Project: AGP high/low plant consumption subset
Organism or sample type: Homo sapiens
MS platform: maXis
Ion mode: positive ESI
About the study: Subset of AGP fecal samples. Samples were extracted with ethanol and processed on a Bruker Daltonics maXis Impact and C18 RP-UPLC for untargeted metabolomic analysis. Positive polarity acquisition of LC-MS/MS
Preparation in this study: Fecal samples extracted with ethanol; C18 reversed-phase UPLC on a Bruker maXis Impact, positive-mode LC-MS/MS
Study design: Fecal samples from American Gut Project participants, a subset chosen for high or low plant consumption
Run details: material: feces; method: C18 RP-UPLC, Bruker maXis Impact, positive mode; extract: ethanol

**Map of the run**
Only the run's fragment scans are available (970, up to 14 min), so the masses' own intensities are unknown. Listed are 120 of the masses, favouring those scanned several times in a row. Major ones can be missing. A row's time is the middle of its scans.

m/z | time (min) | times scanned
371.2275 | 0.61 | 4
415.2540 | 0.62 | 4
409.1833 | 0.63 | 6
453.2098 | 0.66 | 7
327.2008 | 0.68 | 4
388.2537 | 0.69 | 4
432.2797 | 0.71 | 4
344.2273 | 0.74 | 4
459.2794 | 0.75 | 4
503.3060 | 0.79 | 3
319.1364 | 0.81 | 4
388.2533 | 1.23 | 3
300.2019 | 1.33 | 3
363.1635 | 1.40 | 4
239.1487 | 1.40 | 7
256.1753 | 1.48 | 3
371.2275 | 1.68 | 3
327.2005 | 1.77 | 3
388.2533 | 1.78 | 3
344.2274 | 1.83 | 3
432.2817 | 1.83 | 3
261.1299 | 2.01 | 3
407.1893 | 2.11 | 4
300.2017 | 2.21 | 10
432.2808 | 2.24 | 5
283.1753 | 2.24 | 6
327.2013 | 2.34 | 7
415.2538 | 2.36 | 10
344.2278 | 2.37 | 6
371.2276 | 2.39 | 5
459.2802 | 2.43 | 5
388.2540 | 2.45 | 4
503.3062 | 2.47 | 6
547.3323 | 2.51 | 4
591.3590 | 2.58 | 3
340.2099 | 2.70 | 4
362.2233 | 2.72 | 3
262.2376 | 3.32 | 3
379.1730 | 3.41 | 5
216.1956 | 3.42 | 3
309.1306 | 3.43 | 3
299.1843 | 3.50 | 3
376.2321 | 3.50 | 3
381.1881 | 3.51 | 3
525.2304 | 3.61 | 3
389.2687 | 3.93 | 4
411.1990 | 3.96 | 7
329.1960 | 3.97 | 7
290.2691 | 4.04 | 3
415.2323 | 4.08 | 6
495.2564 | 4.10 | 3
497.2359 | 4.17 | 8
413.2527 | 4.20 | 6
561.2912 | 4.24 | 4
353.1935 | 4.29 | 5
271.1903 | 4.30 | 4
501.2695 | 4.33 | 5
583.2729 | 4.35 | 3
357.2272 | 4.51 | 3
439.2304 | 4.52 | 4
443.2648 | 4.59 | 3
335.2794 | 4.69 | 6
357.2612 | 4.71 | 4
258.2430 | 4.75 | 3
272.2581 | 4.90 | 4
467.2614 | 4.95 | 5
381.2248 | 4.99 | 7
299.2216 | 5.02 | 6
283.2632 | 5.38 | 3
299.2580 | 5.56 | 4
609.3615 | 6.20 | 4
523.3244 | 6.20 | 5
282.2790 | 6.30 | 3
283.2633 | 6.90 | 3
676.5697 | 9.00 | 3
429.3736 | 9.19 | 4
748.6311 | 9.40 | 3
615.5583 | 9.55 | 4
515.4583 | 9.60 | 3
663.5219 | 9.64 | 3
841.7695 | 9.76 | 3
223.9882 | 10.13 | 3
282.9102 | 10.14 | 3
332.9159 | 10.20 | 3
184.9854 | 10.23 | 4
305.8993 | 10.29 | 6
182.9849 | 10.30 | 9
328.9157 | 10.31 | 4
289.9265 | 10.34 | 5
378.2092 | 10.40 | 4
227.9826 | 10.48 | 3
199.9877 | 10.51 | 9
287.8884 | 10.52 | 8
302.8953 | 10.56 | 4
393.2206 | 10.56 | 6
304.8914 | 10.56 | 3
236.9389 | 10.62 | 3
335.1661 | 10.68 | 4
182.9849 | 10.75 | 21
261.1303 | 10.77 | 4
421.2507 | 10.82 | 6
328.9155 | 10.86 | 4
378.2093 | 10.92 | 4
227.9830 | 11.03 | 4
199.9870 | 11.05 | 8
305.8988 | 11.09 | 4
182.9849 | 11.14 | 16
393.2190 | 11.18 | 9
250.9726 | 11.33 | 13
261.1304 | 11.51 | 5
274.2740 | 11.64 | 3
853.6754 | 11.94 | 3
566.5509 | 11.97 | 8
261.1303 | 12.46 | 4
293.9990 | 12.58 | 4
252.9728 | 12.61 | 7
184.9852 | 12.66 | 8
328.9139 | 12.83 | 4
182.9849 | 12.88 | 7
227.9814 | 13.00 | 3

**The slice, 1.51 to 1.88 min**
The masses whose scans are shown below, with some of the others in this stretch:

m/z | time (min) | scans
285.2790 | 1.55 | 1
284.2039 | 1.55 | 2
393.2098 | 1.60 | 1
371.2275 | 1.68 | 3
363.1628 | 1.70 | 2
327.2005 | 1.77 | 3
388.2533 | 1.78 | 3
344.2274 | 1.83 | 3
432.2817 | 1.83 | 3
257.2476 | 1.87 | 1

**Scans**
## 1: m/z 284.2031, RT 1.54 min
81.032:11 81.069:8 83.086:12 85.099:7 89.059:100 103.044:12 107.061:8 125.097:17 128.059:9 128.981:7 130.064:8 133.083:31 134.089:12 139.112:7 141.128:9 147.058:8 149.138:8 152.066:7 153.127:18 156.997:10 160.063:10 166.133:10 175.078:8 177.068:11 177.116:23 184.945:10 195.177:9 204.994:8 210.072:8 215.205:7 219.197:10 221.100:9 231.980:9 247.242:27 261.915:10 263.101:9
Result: Small ions: 153.127 C10H17O+, 149.138 C5H17N4O+, 81.069 C6H9+.

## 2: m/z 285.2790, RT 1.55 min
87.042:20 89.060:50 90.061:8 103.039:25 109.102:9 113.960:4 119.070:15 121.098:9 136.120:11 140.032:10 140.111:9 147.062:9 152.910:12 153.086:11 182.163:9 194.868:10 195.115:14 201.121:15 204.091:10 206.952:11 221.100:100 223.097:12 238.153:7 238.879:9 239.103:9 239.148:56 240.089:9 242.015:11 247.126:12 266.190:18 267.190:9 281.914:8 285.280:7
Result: Best ion formula, uncertain: C18H37O2+. Some main peaks are unassigned, so the spectrum may be mixed.

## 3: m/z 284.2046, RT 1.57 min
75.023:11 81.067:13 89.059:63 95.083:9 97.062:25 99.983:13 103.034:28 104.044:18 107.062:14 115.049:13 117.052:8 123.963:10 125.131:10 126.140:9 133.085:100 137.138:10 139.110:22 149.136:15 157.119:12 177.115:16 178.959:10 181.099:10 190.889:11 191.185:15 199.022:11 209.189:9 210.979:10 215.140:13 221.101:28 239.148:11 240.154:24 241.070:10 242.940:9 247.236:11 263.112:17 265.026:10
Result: Small ions: 125.131 C9H17+.

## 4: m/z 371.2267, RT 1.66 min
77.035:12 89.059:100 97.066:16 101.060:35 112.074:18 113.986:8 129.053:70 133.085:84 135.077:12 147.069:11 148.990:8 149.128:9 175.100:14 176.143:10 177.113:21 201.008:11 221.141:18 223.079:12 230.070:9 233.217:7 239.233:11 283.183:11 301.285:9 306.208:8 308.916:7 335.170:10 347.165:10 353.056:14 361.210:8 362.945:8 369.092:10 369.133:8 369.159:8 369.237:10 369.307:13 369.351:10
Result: Best ion formula, uncertain: C16H35O9+. (p = 0.57).
Peak assignments: 89.059 C4H9O2+; 101.060 C5H9O2+; 129.053 C6H9O3+; 133.085 C6H13O3+

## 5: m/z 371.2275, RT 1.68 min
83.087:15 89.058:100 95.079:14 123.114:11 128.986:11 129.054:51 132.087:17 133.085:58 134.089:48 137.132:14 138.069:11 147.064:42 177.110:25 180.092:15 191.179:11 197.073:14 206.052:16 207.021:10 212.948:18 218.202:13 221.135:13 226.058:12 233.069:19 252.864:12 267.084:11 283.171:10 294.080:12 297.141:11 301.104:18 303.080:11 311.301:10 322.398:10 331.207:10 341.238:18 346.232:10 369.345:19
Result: Best ion formula, uncertain: C16H35O9+. Some main peaks are unassigned, so the spectrum may be mixed.

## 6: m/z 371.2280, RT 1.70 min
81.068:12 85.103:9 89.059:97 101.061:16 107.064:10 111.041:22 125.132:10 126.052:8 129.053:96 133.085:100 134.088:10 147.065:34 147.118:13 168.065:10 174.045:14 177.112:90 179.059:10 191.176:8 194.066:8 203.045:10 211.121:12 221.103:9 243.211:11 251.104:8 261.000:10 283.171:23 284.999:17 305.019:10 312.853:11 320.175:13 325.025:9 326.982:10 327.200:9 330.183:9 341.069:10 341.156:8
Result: Best ion formula, uncertain: C16H35O9+. (p = 0.59).
Peak assignments: 89.059 C4H9O2+; 125.132 C9H17+; 129.053 C6H9O3+; 133.085 C6H13O3+; 147.065 C6H11O4+; 177.112 C8H17O4+; 327.200 C14H31O8+ (C2H4O lost)

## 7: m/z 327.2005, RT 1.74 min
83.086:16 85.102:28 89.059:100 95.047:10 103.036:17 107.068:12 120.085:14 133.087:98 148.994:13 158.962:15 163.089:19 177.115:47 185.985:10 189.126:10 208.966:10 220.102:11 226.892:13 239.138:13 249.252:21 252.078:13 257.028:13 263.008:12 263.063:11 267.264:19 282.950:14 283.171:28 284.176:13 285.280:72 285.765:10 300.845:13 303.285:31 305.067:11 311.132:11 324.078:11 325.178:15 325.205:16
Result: Best ion formula, uncertain: C14H31O8+. May be an in-source fragment. Some main peaks are unassigned, so the spectrum may be mixed.

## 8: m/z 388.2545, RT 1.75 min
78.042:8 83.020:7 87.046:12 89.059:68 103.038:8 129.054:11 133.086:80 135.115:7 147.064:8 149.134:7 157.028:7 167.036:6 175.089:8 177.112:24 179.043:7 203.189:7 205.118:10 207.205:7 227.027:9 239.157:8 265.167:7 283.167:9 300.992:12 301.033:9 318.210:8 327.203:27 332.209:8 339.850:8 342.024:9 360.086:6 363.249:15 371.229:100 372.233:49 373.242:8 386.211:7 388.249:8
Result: Best ion formula, uncertain: C16H38NO9+. A better scan would help confirm this.

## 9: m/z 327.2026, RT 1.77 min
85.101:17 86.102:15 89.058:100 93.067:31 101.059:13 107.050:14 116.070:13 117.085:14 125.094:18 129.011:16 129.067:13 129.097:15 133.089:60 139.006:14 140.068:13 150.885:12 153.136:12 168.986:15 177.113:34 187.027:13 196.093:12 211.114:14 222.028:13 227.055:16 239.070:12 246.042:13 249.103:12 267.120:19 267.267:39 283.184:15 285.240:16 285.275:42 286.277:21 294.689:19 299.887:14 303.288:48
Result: Best ion formula, uncertain: C14H31O8+. A better scan would help confirm this. Some main peaks are unassigned, so the spectrum may be mixed.

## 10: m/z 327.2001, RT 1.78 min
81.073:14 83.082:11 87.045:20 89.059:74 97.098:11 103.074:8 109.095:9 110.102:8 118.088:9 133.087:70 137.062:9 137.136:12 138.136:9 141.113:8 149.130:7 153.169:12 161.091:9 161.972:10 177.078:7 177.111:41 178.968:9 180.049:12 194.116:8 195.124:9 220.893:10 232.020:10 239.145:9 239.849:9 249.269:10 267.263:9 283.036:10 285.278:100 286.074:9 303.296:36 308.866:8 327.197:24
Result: Best ion formula, uncertain: C14H31O8+. May be an in-source fragment.

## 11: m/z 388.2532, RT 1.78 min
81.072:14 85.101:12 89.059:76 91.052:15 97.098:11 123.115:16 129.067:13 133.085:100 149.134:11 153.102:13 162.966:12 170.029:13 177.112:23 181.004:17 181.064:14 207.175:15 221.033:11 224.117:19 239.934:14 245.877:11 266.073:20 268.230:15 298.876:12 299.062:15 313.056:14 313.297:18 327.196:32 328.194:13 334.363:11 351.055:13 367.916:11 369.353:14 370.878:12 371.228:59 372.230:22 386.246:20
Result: Likely Octaethylene glycol, OCCOCCOCCOCCOCCOCCOCCOCCO (C16H34O9, [M+NH4]+). Some main peaks are unassigned, so the spectrum may be mixed.

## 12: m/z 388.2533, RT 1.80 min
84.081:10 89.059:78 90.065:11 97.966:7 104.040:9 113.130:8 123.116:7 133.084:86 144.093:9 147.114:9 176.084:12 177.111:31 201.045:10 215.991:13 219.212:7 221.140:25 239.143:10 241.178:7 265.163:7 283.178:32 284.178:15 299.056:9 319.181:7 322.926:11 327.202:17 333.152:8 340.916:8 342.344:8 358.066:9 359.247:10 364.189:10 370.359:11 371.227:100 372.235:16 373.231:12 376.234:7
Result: Best ion formula, uncertain: C16H38NO9+. (p = 0.75).
Peak assignments: 89.059 C4H9O2+; 123.116 C9H15+; 177.111 C8H17O4+; 241.178 C14H25O3+; 283.178 C15H25NO4+•; 371.227 C16H35O9+ (NH3 lost)

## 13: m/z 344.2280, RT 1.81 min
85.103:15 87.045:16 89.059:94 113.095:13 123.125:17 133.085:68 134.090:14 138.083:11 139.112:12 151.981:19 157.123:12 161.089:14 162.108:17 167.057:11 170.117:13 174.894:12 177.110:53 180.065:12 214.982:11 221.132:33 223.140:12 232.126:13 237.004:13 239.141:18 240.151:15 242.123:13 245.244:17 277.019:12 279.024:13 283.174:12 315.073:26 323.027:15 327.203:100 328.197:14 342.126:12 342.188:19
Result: Best ion formula, uncertain: C14H34NO8+.

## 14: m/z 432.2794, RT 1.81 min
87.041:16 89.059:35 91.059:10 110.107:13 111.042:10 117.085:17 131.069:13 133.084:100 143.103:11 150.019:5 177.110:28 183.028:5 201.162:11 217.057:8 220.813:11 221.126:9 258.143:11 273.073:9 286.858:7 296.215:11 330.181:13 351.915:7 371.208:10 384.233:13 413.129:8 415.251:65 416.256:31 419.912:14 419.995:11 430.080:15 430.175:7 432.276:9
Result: Best ion formula, uncertain: C18H42NO10+. (p = 0.80).
Peak assignments: 89.059 C4H9O2+; 131.069 C6H11O3+; 133.084 C6H13O3+; 177.110 C8H17O4+; 183.028 C8H7O5+; 415.251 C18H39O10+ (NH3 lost); 432.276 precursor

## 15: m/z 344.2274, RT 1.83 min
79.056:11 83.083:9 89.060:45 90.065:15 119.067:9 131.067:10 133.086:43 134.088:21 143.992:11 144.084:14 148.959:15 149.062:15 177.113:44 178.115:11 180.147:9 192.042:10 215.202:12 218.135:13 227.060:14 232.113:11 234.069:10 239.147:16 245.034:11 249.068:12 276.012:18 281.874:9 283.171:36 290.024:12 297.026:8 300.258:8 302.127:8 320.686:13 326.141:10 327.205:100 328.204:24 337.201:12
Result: Best ion formula, uncertain: C14H34NO8+.

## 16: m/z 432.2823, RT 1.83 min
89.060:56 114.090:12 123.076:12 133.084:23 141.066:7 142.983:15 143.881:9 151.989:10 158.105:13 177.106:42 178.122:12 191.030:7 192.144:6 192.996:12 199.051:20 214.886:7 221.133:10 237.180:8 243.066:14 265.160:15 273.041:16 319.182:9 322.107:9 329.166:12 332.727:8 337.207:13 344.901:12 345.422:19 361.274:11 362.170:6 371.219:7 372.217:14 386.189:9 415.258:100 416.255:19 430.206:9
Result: Best ion formula, uncertain: C22H39N3NaO4+.

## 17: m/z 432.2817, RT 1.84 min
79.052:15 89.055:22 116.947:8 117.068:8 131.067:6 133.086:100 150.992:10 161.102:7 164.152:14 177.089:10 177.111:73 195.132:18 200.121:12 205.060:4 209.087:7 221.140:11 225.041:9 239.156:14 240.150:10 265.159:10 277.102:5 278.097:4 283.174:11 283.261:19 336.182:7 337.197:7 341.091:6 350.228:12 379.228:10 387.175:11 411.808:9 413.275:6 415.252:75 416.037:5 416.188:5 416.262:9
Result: Best ion formula, uncertain: C18H42NO10+. A better scan would help confirm this. (p = 0.78).
Peak assignments: 133.086 C6H13O3+; 177.089 C11H13O2+; 177.111 C8H17O4+; 221.140 C13H19NO2+•; 283.174 C12H27O7+; 415.252 C18H39O10+ (NH3 lost)

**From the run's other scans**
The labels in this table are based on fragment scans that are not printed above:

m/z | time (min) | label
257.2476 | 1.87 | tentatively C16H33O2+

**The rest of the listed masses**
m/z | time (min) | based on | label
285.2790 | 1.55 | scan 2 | tentatively C18H37O2+ (the spectrum may be mixed)
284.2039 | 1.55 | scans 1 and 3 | unknown
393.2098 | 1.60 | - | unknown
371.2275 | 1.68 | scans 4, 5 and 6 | tentatively C16H35O9+, in a PEG-type series, so probably a contaminant
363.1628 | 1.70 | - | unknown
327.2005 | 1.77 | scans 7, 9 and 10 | tentatively C14H31O8+ (the spectrum may be mixed), in a PEG-type series, so probably a contaminant
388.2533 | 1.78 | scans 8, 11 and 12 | likely Octaethylene glycol, C16H34O9 [M+NH4]+ (the spectrum may be mixed), usually a lab contaminant
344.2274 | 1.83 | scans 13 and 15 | tentatively C14H34NO8+
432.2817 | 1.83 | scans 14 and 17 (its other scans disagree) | tentatively C18H42NO10+